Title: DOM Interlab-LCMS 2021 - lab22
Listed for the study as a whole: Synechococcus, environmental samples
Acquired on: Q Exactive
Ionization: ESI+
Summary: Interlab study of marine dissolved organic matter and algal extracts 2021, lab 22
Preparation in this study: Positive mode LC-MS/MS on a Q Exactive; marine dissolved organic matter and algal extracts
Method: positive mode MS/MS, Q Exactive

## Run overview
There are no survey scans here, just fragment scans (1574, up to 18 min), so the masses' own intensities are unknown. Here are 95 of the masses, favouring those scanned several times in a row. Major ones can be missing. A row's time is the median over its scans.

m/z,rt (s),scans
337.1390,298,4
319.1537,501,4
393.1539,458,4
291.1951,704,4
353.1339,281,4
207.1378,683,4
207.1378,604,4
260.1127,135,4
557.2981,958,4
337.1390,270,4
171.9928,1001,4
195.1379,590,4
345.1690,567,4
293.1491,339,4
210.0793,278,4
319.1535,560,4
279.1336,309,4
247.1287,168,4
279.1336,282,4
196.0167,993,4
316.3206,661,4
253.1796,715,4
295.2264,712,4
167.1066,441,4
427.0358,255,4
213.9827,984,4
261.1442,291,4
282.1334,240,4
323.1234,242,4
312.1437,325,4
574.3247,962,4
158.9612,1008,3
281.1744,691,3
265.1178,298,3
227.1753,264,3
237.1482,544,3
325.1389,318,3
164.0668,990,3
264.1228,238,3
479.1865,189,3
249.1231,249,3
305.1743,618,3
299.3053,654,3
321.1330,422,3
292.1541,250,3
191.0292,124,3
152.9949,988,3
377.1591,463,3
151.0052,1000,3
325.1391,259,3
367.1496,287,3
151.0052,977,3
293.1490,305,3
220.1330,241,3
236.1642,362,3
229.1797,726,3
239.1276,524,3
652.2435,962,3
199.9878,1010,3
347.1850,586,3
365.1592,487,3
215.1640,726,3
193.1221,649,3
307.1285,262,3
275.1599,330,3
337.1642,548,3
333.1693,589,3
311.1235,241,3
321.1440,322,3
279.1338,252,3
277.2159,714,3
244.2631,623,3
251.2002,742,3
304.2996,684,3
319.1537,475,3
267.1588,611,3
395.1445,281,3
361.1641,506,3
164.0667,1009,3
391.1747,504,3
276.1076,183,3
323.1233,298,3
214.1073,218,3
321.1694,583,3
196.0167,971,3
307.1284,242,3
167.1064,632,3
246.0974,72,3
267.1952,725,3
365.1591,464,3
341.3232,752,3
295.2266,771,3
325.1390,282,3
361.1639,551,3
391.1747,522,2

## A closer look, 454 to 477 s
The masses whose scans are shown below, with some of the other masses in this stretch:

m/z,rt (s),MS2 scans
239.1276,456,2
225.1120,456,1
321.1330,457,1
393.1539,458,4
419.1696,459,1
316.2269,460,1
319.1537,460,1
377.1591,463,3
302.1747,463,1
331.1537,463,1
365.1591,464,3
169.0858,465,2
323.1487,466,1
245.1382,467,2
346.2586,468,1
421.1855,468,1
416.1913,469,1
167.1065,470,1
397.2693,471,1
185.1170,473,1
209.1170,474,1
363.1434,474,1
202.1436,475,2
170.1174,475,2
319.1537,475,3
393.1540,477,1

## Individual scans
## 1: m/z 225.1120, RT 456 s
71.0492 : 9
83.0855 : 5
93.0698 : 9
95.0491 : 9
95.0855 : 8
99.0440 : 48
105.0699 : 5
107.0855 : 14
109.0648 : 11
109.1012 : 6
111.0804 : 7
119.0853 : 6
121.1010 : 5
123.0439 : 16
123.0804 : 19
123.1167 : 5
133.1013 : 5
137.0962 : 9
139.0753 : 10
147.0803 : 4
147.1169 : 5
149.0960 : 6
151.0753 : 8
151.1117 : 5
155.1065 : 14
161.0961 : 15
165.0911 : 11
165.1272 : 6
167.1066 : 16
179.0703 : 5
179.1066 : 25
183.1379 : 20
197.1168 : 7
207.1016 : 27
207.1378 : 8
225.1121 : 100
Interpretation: Composition C12H17O4+; not identified further. Confidence 1.00.
Peak assignments:
  225.1121 precursor
  207.1016 C12H15O3+ (loss of H2O)
  197.1168 C11H17O3+ (loss of CO)
  179.1066 C11H15O2+ (loss of CH2O2)
  179.0703 C10H11O3+ (loss of C2H6O)
  167.1066 C10H15O2+ (loss of C2H2O2)
  165.0911 C10H13O2+ (loss of C2H4O2)
  161.0961 C11H13O+ (loss of CH2O2 + H2O)
  155.1065 C9H15O2+ (loss of C3H2O2)
  151.1117 C10H15O+ (loss of C2H2O3)
  151.0753 C9H11O2+ (loss of C3H6O2)
  149.0960 C10H13O+ (loss of C2H4O3)
  147.1169 C11H15+ (loss of CH2O4)
  147.0803 C10H11O+ (loss of C2H6O3)
  139.0753 C8H11O2+ (loss of C4H6O2)
  137.0962 C9H13O+ (loss of C3H4O3)
  133.1013 C10H13+ (loss of C2H4O4)
  123.1167 C9H15+
  123.0804 C8H11O+
  123.0439 C7H7O2+
  121.1010 C9H13+
  119.0853 C9H11+
  111.0804 C7H11O+
  109.1012 C8H13+
  109.0648 C7H9O+
  107.0855 C8H11+
  105.0699 C8H9+
  99.0440 C5H7O2+
  95.0855 C7H11+
  95.0491 C6H7O+
  93.0698 C7H9+
  83.0855 C6H11+
  71.0492 C4H7O+

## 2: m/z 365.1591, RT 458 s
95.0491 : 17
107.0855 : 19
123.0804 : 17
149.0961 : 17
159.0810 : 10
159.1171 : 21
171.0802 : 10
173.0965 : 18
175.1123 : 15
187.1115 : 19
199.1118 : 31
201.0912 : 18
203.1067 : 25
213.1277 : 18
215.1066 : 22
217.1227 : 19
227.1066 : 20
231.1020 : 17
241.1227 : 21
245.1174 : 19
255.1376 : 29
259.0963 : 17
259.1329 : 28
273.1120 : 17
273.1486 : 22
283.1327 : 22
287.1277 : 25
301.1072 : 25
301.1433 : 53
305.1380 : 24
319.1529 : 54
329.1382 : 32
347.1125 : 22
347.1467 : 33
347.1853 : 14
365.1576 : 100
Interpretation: Ion C19H25O7+, likely [M+H]+ of C19H24O7; structure open. Confidence 0.87.
Peak assignments:
  365.1576 precursor
  329.1382 C19H21O5+ (loss of 2 H2O)
  319.1529 C18H23O5+ (loss of CH2O2)
  305.1380 C17H21O5+ (loss of C2H4O2)
  301.1433 C18H21O4+ (loss of CH2O2 + H2O)
  301.1072 C17H17O5+
  287.1277 C17H19O4+ (loss of C2H6O3)
  283.1327 C18H19O3+
  273.1486 C17H21O3+ (loss of C2H4O4)
  273.1120 C16H17O4+ (loss of C3H8O3)
  259.1329 C16H19O3+
  259.0963 C15H15O4+
  255.1376 C17H19O2+
  245.1174 C15H17O3+
  241.1227 C16H17O2+
  231.1020 C14H15O3+
  227.1066 C15H15O2+
  217.1227 C14H17O2+
  215.1066 C14H15O2+
  213.1277 C15H17O+
  203.1067 C13H15O2+
  201.0912 C13H13O2+
  199.1118 C14H15O+
  187.1115 C13H15O+
  175.1123 C12H15O+
  173.0965 C12H13O+
  171.0802 C12H11O+
  159.1171 C12H15+
  159.0810 C11H11O+
  149.0961 C10H13O+
  123.0804 C8H11O+
  107.0855 C8H11+
  95.0491 C6H7O+

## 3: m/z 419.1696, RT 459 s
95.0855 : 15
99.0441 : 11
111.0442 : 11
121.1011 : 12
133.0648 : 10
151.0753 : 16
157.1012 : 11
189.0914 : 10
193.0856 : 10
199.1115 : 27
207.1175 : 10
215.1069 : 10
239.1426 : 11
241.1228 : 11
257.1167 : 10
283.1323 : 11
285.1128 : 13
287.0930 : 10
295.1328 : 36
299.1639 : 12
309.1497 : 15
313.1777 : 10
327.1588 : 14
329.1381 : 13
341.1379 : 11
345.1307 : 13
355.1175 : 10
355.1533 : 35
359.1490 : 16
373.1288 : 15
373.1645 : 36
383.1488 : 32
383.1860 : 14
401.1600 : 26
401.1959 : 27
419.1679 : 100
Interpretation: Composition C22H27O8+; not identified further. Confidence 0.99.
Peak assignments:
  419.1679 precursor
  401.1600 C22H25O7+ (loss of H2O)
  383.1488 C22H23O6+ (loss of 2 H2O)
  373.1645 C21H25O6+ (loss of CH2O2)
  373.1288 C20H21O7+ (loss of C2H6O)
  359.1490 C20H23O6+ (loss of C2H4O2)
  355.1533 C21H23O5+ (loss of CH2O2 + H2O)
  355.1175 C20H19O6+
  341.1379 C20H21O5+ (loss of C2H6O3)
  329.1381 C19H21O5+ (loss of C3H6O3)
  327.1588 C20H23O4+ (loss of C2H4O4)
  299.1639 C19H23O3+
  295.1328 C19H19O3+
  285.1128 C17H17O4+
  283.1323 C18H19O3+
  257.1167 C16H17O3+
  241.1228 C16H17O2+
  239.1426 C17H19O+
  215.1069 C14H15O2+
  207.1175 C16H15+
  199.1115 C14H15O+
  193.0856 C11H13O3+
  189.0914 C12H13O2+
  157.1012 C12H13+
  151.0753 C9H11O2+
  133.0648 C9H9O+
  121.1011 C9H13+
  111.0442 C6H7O2+
  99.0441 C5H7O2+
  95.0855 C7H11+

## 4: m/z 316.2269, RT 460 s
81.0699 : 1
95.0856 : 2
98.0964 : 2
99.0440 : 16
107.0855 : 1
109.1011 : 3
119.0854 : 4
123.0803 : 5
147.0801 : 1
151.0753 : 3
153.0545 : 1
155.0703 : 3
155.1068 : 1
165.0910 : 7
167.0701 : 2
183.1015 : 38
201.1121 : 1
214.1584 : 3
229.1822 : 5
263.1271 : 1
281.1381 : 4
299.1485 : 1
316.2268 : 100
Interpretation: Ion formula probably C20H30NO2+.

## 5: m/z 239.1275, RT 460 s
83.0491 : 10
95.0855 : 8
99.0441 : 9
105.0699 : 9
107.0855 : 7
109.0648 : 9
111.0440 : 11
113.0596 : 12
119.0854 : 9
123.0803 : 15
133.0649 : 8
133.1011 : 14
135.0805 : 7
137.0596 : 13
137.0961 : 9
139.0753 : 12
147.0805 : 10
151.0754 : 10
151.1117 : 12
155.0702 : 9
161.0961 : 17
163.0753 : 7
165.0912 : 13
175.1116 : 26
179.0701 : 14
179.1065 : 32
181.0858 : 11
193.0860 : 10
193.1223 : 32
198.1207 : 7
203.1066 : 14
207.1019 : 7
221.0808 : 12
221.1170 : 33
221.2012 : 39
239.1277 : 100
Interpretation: Composition C13H19O4+; not identified further. Confidence 1.00.
Peak assignments:
  239.1277 precursor
  221.1170 C13H17O3+ (loss of H2O)
  207.1019 C12H15O3+ (loss of CH4O)
  203.1066 C13H15O2+ (loss of 2 H2O)
  193.1223 C12H17O2+ (loss of CH2O2)
  193.0860 C11H13O3+ (loss of C2H6O)
  181.0858 C10H13O3+ (loss of C3H6O)
  179.1065 C11H15O2+ (loss of C2H4O2)
  179.0701 C10H11O3+ (loss of C3H8O)
  175.1116 C12H15O+ (loss of CH2O2 + H2O)
  165.0912 C10H13O2+ (loss of C3H6O2)
  163.0753 C10H11O2+ (loss of C3H8O2)
  161.0961 C11H13O+ (loss of C2H6O3)
  155.0702 C8H11O3+ (loss of C5H8O)
  151.1117 C10H15O+ (loss of C3H4O3)
  151.0754 C9H11O2+ (loss of C4H8O2)
  147.0805 C10H11O+ (loss of C3H8O3)
  139.0753 C8H11O2+
  137.0961 C9H13O+
  137.0596 C8H9O2+
  135.0805 C9H11O+
  133.1011 C10H13+
  133.0649 C9H9O+
  123.0803 C8H11O+
  119.0854 C9H11+
  113.0596 C6H9O2+
  111.0440 C6H7O2+
  109.0648 C7H9O+
  107.0855 C8H11+
  105.0699 C8H9+
  99.0441 C5H7O2+
  95.0855 C7H11+
  83.0491 C5H7O+

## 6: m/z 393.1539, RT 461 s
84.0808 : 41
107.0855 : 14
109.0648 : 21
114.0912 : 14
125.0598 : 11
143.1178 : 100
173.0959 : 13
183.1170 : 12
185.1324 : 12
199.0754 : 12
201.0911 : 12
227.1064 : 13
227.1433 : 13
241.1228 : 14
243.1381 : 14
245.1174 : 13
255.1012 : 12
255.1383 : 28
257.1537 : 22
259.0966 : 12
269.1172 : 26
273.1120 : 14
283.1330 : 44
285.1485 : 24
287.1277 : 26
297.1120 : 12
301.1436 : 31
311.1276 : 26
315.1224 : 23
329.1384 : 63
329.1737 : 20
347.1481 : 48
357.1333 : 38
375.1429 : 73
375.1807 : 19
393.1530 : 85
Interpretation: Precursor loses H2O to 375.1429, 2 H2O to 357.1333, CH2O2 to 347.1481, CH2O2 + H2O to 329.1384. Fragments with one fitting formula: 143.1178 C7H15N2O+, 125.0598 C7H9O2+, 114.0912 C6H12NO+, 109.0648 C7H9O+, 107.0855 C8H11+, 84.0808 C5H10N+.

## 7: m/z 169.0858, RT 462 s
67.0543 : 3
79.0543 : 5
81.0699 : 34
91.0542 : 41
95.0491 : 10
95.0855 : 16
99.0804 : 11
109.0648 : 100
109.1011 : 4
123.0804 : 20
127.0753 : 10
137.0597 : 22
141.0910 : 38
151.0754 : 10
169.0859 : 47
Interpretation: Composition C9H13O3+; not identified further. Confidence 1.00.
Peak assignments:
  169.0859 precursor
  151.0754 C9H11O2+ (loss of H2O)
  141.0910 C8H13O2+ (loss of CO)
  137.0597 C8H9O2+ (loss of CH4O)
  127.0753 C7H11O2+ (loss of C2H2O)
  123.0804 C8H11O+ (loss of CH2O2)
  109.0648 C7H9O+ (loss of C2H4O2)
  99.0804 C6H11O+ (loss of C3H2O2)
  95.0855 C7H11+ (loss of C2H2O3)
  95.0491 C6H7O+ (loss of C3H6O2)
  91.0542 C7H7+ (loss of C2H6O3)
  81.0699 C6H9+ (loss of C3H4O3)
  79.0543 C6H7+ (loss of C3H6O3)

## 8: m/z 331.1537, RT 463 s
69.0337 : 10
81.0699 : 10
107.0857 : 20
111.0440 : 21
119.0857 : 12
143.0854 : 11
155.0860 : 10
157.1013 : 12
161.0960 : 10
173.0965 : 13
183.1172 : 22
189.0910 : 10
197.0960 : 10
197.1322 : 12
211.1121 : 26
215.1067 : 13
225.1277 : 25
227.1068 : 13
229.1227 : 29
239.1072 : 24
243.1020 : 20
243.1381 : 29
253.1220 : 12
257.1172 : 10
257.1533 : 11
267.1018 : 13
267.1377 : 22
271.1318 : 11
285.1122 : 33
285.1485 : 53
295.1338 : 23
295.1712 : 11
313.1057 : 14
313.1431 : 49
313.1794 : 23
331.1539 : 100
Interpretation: Composition C19H23O5+; not identified further. Confidence 1.00.
Peak assignments:
  331.1539 precursor
  313.1431 C19H21O4+ (loss of H2O)
  285.1485 C18H21O3+ (loss of CH2O2)
  285.1122 C17H17O4+ (loss of C2H6O)
  271.1318 C17H19O3+ (loss of C2H4O2)
  267.1377 C18H19O2+ (loss of CH2O2 + H2O)
  267.1018 C17H15O3+
  257.1533 C17H21O2+ (loss of C2H2O3)
  257.1172 C16H17O3+ (loss of C3H6O2)
  253.1220 C17H17O2+ (loss of C2H6O3)
  243.1381 C16H19O2+ (loss of C3H4O3)
  243.1020 C15H15O3+ (loss of C4H8O2)
  239.1072 C16H15O2+ (loss of C3H8O3)
  229.1227 C15H17O2+
  227.1068 C15H15O2+
  225.1277 C16H17O+
  215.1067 C14H15O2+
  211.1121 C15H15O+
  197.1322 C15H17+
  197.0960 C14H13O+
  189.0910 C12H13O2+
  183.1172 C14H15+
  173.0965 C12H13O+
  161.0960 C11H13O+
  157.1013 C12H13+
  155.0860 C12H11+
  143.0854 C11H11+
  119.0857 C9H11+
  111.0440 C6H7O2+
  107.0857 C8H11+
  81.0699 C6H9+
  69.0337 C4H5O+

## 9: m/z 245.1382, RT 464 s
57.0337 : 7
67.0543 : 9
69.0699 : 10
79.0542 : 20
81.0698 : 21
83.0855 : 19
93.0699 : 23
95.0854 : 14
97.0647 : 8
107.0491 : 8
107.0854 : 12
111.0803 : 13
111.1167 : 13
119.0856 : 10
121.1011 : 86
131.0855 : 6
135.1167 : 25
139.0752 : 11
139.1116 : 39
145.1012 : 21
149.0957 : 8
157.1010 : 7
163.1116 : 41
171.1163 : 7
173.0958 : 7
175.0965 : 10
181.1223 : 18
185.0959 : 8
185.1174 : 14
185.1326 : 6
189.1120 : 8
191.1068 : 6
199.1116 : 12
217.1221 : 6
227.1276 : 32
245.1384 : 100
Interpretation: Ion C12H21O5+, likely [M+H]+ of C12H20O5; structure open. Confidence 0.92.
Peak assignments:
  245.1384 precursor
  227.1276 C12H19O4+ (loss of H2O)
  191.1068 C12H15O2+ (loss of 3 H2O)
  189.1120 C9H17O4+ (loss of C3H4O)
  185.1174 C10H17O3+ (loss of C2H4O2)
  181.1223 C11H17O2+ (loss of CH2O2 + H2O)
  175.0965 C8H15O4+ (loss of C4H6O)
  173.0958 C12H13O+
  163.1116 C11H15O+
  149.0957 C10H13O+
  145.1012 C11H13+
  139.1116 C9H15O+
  139.0752 C8H11O2+
  135.1167 C10H15+
  131.0855 C10H11+
  121.1011 C9H13+
  119.0856 C9H11+
  111.1167 C8H15+
  111.0803 C7H11O+
  107.0854 C8H11+
  107.0491 C7H7O+
  97.0647 C6H9O+
  95.0854 C7H11+
  93.0699 C7H9+
  83.0855 C6H11+
  81.0698 C6H9+
  79.0542 C6H7+
  69.0699 C5H9+
  67.0543 C5H7+
  57.0337 C3H5O+
Candidates for C12H20O5 [M+H]+, with the chance of each:
  0.06 Pandangolide 1a, CC1CCCCCC(O)C(=O)C(O)CC(=O)O1
  0.05 6-[5-(carboxymethyl)oxolan-2-yl]hexanoic acid, O=C(O)CCCCCC1CCC(CC(=O)O)O1
  0.03 O=C(O)CCCCCCCC1OC(=O)CC1O
  0.86 something else

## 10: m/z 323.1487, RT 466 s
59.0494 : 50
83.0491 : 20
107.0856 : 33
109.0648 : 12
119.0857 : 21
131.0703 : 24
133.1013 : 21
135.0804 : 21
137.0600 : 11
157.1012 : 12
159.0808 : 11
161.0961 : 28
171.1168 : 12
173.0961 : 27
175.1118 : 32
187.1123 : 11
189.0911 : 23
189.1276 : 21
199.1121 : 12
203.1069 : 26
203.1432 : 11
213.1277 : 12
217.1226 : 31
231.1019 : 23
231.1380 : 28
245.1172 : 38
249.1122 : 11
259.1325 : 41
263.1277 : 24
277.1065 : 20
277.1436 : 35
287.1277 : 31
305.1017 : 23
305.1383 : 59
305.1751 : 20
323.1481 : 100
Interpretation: Ion C17H23O6+, likely [M+H]+ of C17H22O6; structure open. Confidence 0.91.
Peak assignments:
  323.1481 precursor
  305.1383 C17H21O5+ (loss of H2O)
  287.1277 C17H19O4+ (loss of 2 H2O)
  277.1436 C16H21O4+ (loss of CH2O2)
  277.1065 C15H17O5+ (loss of C2H6O)
  263.1277 C15H19O4+ (loss of C2H4O2)
  259.1325 C16H19O3+ (loss of CH2O2 + H2O)
  249.1122 C14H17O4+ (loss of C3H6O2)
  245.1172 C15H17O3+ (loss of C2H6O3)
  231.1380 C15H19O2+ (loss of C2H4O4)
  231.1019 C14H15O3+ (loss of C3H8O3)
  217.1226 C14H17O2+
  213.1277 C15H17O+
  203.1432 C14H19O+
  203.1069 C13H15O2+
  199.1121 C14H15O+
  189.1276 C13H17O+
  189.0911 C12H13O2+
  187.1123 C13H15O+
  175.1118 C12H15O+
  173.0961 C12H13O+
  171.1168 C13H15+
  161.0961 C11H13O+
  159.0808 C11H11O+
  157.1012 C12H13+
  137.0600 C8H9O2+
  135.0804 C9H11O+
  133.1013 C10H13+
  131.0703 C6H11O3+
  119.0857 C9H11+
  109.0648 C7H9O+
  107.0856 C8H11+
  83.0491 C5H7O+
  59.0494 C3H7O+

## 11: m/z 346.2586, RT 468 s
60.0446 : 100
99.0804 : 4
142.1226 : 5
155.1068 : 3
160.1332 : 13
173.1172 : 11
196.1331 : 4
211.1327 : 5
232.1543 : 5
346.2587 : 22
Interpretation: Formula C18H35NO5 ([M+H]+), rings plus double bonds: 2. No structure assigned.
Peak assignments:
  346.2587 precursor
  232.1543 C11H22NO4+
  173.1172 C9H17O3+
  160.1332 C8H18NO2+
  142.1226 C8H16NO+
  60.0446 C2H6NO+

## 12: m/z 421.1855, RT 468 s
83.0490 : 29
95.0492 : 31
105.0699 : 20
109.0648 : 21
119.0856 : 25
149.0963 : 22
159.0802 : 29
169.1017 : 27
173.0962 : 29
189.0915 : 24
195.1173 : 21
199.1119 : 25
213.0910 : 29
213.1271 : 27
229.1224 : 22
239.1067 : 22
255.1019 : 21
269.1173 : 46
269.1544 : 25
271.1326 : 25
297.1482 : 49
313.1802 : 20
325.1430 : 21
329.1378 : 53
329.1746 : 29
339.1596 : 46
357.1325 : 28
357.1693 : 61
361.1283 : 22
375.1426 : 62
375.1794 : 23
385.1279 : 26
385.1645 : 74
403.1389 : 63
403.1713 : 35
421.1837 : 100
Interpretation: Ion C22H29O8+, likely [M+H]+ of C22H28O8; structure open. Confidence 0.84.
Peak assignments:
  421.1837 precursor
  385.1645 C22H25O6+ (loss of 2 H2O)
  375.1794 C21H27O6+ (loss of CH2O2)
  375.1426 C20H23O7+ (loss of C2H6O)
  361.1283 C19H21O7+ (loss of C3H8O)
  357.1693 C21H25O5+ (loss of CH2O2 + H2O)
  357.1325 C20H21O6+
  339.1596 C21H23O4+
  329.1746 C20H25O4+ (loss of C2H4O4)
  329.1378 C19H21O5+ (loss of C3H8O3)
  325.1430 C20H21O4+
  313.1802 C20H25O3+
  297.1482 C19H21O3+
  271.1326 C17H19O3+
  269.1544 C18H21O2+
  269.1173 C17H17O3+
  255.1019 C16H15O3+
  239.1067 C16H15O2+
  229.1224 C15H17O2+
  213.1271 C15H17O+
  213.0910 C14H13O2+
  199.1119 C14H15O+
  195.1173 C15H15+
  189.0915 C12H13O2+
  173.0962 C12H13O+
  169.1017 C13H13+
  159.0802 C11H11O+
  149.0963 C10H13O+
  119.0856 C9H11+
  109.0648 C7H9O+
  105.0699 C8H9+
  95.0492 C6H7O+
  83.0490 C5H7O+

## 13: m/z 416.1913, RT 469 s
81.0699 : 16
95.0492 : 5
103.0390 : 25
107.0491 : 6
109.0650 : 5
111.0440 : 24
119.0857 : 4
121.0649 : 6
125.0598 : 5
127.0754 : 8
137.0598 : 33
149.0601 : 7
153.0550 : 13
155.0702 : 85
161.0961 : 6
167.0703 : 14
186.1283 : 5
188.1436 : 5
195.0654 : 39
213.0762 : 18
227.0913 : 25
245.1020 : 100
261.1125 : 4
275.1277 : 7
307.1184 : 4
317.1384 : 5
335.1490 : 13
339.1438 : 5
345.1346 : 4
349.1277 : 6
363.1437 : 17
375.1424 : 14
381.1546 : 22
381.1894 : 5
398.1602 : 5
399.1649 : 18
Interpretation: Ion C19H30NO9+, likely [M+NH4]+ of C19H26O9; structure open. Confidence 0.96.
Peak assignments:
  399.1649 C19H27O9+ (loss of NH3)
  381.1546 C19H25O8+ (loss of H2O + NH3)
  363.1437 C19H23O7+ (loss of 2 H2O + NH3)
  349.1277 C18H21O7+
  339.1438 C17H23O7+ (loss of C2H7NO2)
  335.1490 C18H23O6+
  317.1384 C18H21O5+
  307.1184 C16H19O6+
  275.1277 C16H19O4+
  245.1020 C11H17O6+
  227.0913 C11H15O5+
  213.0762 C10H13O5+
  195.0654 C10H11O4+
  188.1436 C13H18N+
  186.1283 C13H16N+
  167.0703 C9H11O3+
  161.0961 C11H13O+
  155.0702 C8H11O3+
  153.0550 C8H9O3+
  149.0601 C9H9O2+
  137.0598 C8H9O2+
  127.0754 C7H11O2+
  125.0598 C7H9O2+
  121.0649 C8H9O+
  119.0857 C9H11+
  111.0440 C6H7O2+
  109.0650 C7H9O+
  107.0491 C7H7O+
  103.0390 C4H7O3+
  95.0492 C6H7O+
  81.0699 C6H9+

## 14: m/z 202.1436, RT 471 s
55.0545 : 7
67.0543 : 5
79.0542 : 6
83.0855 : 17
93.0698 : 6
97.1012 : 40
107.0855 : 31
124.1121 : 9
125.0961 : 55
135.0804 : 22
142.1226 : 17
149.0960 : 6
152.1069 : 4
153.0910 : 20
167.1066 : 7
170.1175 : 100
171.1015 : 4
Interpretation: Composition C10H20NO3+; not identified further. Confidence 1.00. Likely class: Fatty Acyls.
Peak assignments:
  170.1175 C9H16NO2+ (loss of CH4O)
  167.1066 C10H15O2+ (loss of H2O + NH3)
  153.0910 C9H13O2+
  152.1069 C9H14NO+
  149.0960 C10H13O+ (loss of 2 H2O + NH3)
  142.1226 C8H16NO+ (loss of C2H4O2)
  135.0804 C9H11O+
  125.0961 C8H13O+ (loss of C2H7NO2)
  124.1121 C8H14N+ (loss of C2H6O3)
  107.0855 C8H11+
  97.1012 C7H13+
  93.0698 C7H9+
  83.0855 C6H11+
  79.0542 C6H7+
  67.0543 C5H7+
  55.0545 C4H7+

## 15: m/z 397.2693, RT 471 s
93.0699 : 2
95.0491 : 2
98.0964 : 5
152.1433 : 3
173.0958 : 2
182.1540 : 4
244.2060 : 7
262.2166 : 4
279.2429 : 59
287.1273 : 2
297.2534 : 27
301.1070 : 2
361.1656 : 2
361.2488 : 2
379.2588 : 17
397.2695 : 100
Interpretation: Ion formula probably C21H37N2O5+. Confidence 0.57.
Peak assignments:
  397.2695 precursor
  379.2588 C21H35N2O4+ (loss of H2O)
  297.2534 C17H33N2O2+
  279.2429 C17H31N2O+
  262.2166 C17H28NO+
  244.2060 C17H26N+
  182.1540 C11H20NO+
  152.1433 C10H18N+
  98.0964 C6H12N+
  93.0699 C7H9+

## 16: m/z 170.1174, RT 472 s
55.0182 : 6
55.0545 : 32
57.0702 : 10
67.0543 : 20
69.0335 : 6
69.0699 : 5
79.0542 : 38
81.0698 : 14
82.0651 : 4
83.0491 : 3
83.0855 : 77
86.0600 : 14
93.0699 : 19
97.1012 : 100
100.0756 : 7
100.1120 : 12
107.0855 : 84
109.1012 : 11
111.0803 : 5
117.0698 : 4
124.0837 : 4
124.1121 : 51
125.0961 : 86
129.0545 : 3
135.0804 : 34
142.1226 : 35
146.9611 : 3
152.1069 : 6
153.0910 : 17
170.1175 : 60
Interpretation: Composition C9H16NO2+; not identified further. Possibly formed in the source. Confidence 1.00.
Peak assignments:
  170.1175 precursor
  153.0910 C9H13O2+ (loss of NH3)
  152.1069 C9H14NO+ (loss of H2O)
  142.1226 C8H16NO+ (loss of CO)
  135.0804 C9H11O+ (loss of H2O + NH3)
  125.0961 C8H13O+ (loss of CH3NO)
  124.1121 C8H14N+ (loss of CH2O2)
  111.0803 C7H11O+ (loss of C2H5NO)
  109.1012 C8H13+ (loss of CH3NO2)
  107.0855 C8H11+ (loss of CH5NO2)
  100.1120 C6H14N+ (loss of C3H2O2)
  100.0756 C5H10NO+ (loss of C4H6O)
  97.1012 C7H13+ (loss of C2H3NO2)
  93.0699 C7H9+ (loss of C2H7NO2)
  86.0600 C4H8NO+ (loss of C5H8O)
  83.0855 C6H11+ (loss of C3H5NO2)
  81.0698 C6H9+ (loss of C3H7NO2)
  79.0542 C6H7+ (loss of C3H9NO2)
  69.0699 C5H9+
  69.0335 C4H5O+
  67.0543 C5H7+
  57.0702 C4H9+
  55.0545 C4H7+
  55.0182 C3H3O+

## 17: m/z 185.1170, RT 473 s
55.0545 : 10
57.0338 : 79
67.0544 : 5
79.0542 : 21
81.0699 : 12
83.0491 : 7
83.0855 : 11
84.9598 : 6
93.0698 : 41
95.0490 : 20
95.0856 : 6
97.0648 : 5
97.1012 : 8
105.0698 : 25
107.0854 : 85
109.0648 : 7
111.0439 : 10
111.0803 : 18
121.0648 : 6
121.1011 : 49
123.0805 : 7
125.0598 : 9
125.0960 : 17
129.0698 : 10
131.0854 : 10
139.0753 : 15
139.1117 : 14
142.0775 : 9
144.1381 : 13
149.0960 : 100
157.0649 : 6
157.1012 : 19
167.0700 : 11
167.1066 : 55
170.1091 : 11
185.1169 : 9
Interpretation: Composition C10H17O3+; not identified further. Confidence 0.99.
Peak assignments:
  185.1169 precursor
  167.1066 C10H15O2+ (loss of H2O)
  149.0960 C10H13O+ (loss of 2 H2O)
  139.1117 C9H15O+ (loss of CH2O2)
  139.0753 C8H11O2+ (loss of C2H6O)
  131.0854 C10H11+ (loss of 3 H2O)
  125.0960 C8H13O+ (loss of C2H4O2)
  125.0598 C7H9O2+ (loss of C3H8O)
  123.0805 C8H11O+ (loss of C2H6O2)
  121.1011 C9H13+ (loss of CH2O2 + H2O)
  121.0648 C8H9O+
  111.0803 C7H11O+ (loss of C3H6O2)
  111.0439 C6H7O2+ (loss of C4H10O)
  109.0648 C7H9O+ (loss of C3H8O2)
  107.0854 C8H11+ (loss of C2H6O3)
  105.0698 C8H9+
  97.1012 C7H13+ (loss of C3H4O3)
  97.0648 C6H9O+ (loss of C4H8O2)
  95.0856 C7H11+ (loss of C3H6O3)
  95.0490 C6H7O+ (loss of C4H10O2)
  93.0698 C7H9+ (loss of C3H8O3)
  83.0855 C6H11+
  83.0491 C5H7O+
  81.0699 C6H9+
  79.0542 C6H7+
  67.0544 C5H7+
  57.0338 C3H5O+
  55.0545 C4H7+

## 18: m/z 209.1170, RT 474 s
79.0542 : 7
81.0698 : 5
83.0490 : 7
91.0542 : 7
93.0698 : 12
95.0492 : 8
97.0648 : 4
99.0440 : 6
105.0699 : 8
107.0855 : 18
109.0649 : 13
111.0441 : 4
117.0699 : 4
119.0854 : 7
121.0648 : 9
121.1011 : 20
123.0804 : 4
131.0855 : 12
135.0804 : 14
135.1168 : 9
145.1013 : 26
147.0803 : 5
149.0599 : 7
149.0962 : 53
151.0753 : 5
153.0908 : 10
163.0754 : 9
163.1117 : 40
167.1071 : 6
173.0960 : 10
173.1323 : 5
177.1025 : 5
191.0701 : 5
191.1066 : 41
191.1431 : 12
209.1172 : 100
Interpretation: Composition C12H17O3+; not identified further. Confidence 0.99.
Peak assignments:
  209.1172 precursor
  191.1066 C12H15O2+ (loss of H2O)
  173.0960 C12H13O+ (loss of 2 H2O)
  167.1071 C10H15O2+ (loss of C2H2O)
  163.1117 C11H15O+ (loss of CH2O2)
  163.0754 C10H11O2+ (loss of C2H6O)
  153.0908 C9H13O2+ (loss of C3H4O)
  151.0753 C9H11O2+ (loss of C3H6O)
  149.0962 C10H13O+ (loss of C2H4O2)
  149.0599 C9H9O2+ (loss of C3H8O)
  147.0803 C10H11O+ (loss of C2H6O2)
  145.1013 C11H13+ (loss of CH2O2 + H2O)
  135.1168 C10H15+ (loss of C2H2O3)
  135.0804 C9H11O+ (loss of C3H6O2)
  131.0855 C10H11+ (loss of C2H6O3)
  123.0804 C8H11O+ (loss of C4H6O2)
  121.1011 C9H13+ (loss of C3H4O3)
  121.0648 C8H9O+ (loss of C4H8O2)
  119.0854 C9H11+ (loss of C3H6O3)
  117.0699 C9H9+ (loss of C3H8O3)
  111.0441 C6H7O2+ (loss of C6H10O)
  109.0649 C7H9O+
  107.0855 C8H11+
  105.0699 C8H9+
  99.0440 C5H7O2+
  97.0648 C6H9O+
  95.0492 C6H7O+
  93.0698 C7H9+
  91.0542 C7H7+
  83.0490 C5H7O+
  81.0698 C6H9+
  79.0542 C6H7+

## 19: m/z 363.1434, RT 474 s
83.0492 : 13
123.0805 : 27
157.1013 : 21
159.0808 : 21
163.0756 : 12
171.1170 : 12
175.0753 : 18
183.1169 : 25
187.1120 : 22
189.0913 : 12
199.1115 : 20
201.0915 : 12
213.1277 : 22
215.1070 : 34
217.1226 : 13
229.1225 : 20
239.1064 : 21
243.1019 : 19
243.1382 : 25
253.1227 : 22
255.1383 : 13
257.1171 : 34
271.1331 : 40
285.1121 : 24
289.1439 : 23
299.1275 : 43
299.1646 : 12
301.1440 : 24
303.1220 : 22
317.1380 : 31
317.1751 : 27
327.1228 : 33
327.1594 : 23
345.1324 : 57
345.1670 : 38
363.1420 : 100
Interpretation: Composition C19H23O7+; not identified further. Confidence 0.99.
Peak assignments:
  363.1420 precursor
  345.1324 C19H21O6+ (loss of H2O)
  327.1228 C19H19O5+ (loss of 2 H2O)
  317.1380 C18H21O5+ (loss of CH2O2)
  303.1220 C17H19O5+ (loss of C2H4O2)
  301.1440 C18H21O4+ (loss of CH2O3)
  299.1275 C18H19O4+ (loss of CH2O2 + H2O)
  289.1439 C17H21O4+ (loss of C2H2O3)
  285.1121 C17H17O4+ (loss of C2H6O3)
  271.1331 C17H19O3+ (loss of C2H4O4)
  257.1171 C16H17O3+
  255.1383 C17H19O2+
  253.1227 C17H17O2+
  243.1382 C16H19O2+
  243.1019 C15H15O3+
  239.1064 C16H15O2+
  229.1225 C15H17O2+
  217.1226 C14H17O2+
  215.1070 C14H15O2+
  213.1277 C15H17O+
  201.0915 C13H13O2+
  199.1115 C14H15O+
  189.0913 C12H13O2+
  187.1120 C13H15O+
  183.1169 C14H15+
  175.0753 C11H11O2+
  171.1170 C13H15+
  163.0756 C10H11O2+
  159.0808 C11H11O+
  157.1013 C12H13+
  123.0805 C8H11O+
  83.0492 C5H7O+

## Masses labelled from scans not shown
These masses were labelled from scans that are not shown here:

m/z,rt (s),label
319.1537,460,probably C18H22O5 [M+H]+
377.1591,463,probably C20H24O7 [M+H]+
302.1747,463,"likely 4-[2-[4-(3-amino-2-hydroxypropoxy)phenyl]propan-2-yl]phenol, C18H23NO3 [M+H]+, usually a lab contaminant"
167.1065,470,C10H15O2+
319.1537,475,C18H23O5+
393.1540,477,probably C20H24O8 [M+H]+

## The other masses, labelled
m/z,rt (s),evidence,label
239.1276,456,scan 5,C13H19O4+
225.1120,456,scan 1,C12H17O4+
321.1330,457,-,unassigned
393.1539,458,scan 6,unassigned
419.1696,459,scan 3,C22H27O8+
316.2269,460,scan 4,tentatively C20H30NO2+
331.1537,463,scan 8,C19H23O5+
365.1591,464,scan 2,probably C19H24O7 [M+H]+
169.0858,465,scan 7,C9H13O3+
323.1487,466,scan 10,probably C17H22O6 [M+H]+
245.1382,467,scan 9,probably C12H20O5 [M+H]+
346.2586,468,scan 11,probably C18H35NO5 [M+H]+
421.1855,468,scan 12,probably C22H28O8 [M+H]+
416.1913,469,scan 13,probably C19H26O9 [M+NH4]+
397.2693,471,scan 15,tentatively C21H37N2O5+
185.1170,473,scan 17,C10H17O3+
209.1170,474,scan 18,C12H17O3+
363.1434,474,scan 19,C19H23O7+
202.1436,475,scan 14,C10H20NO3+
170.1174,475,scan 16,C9H16NO2+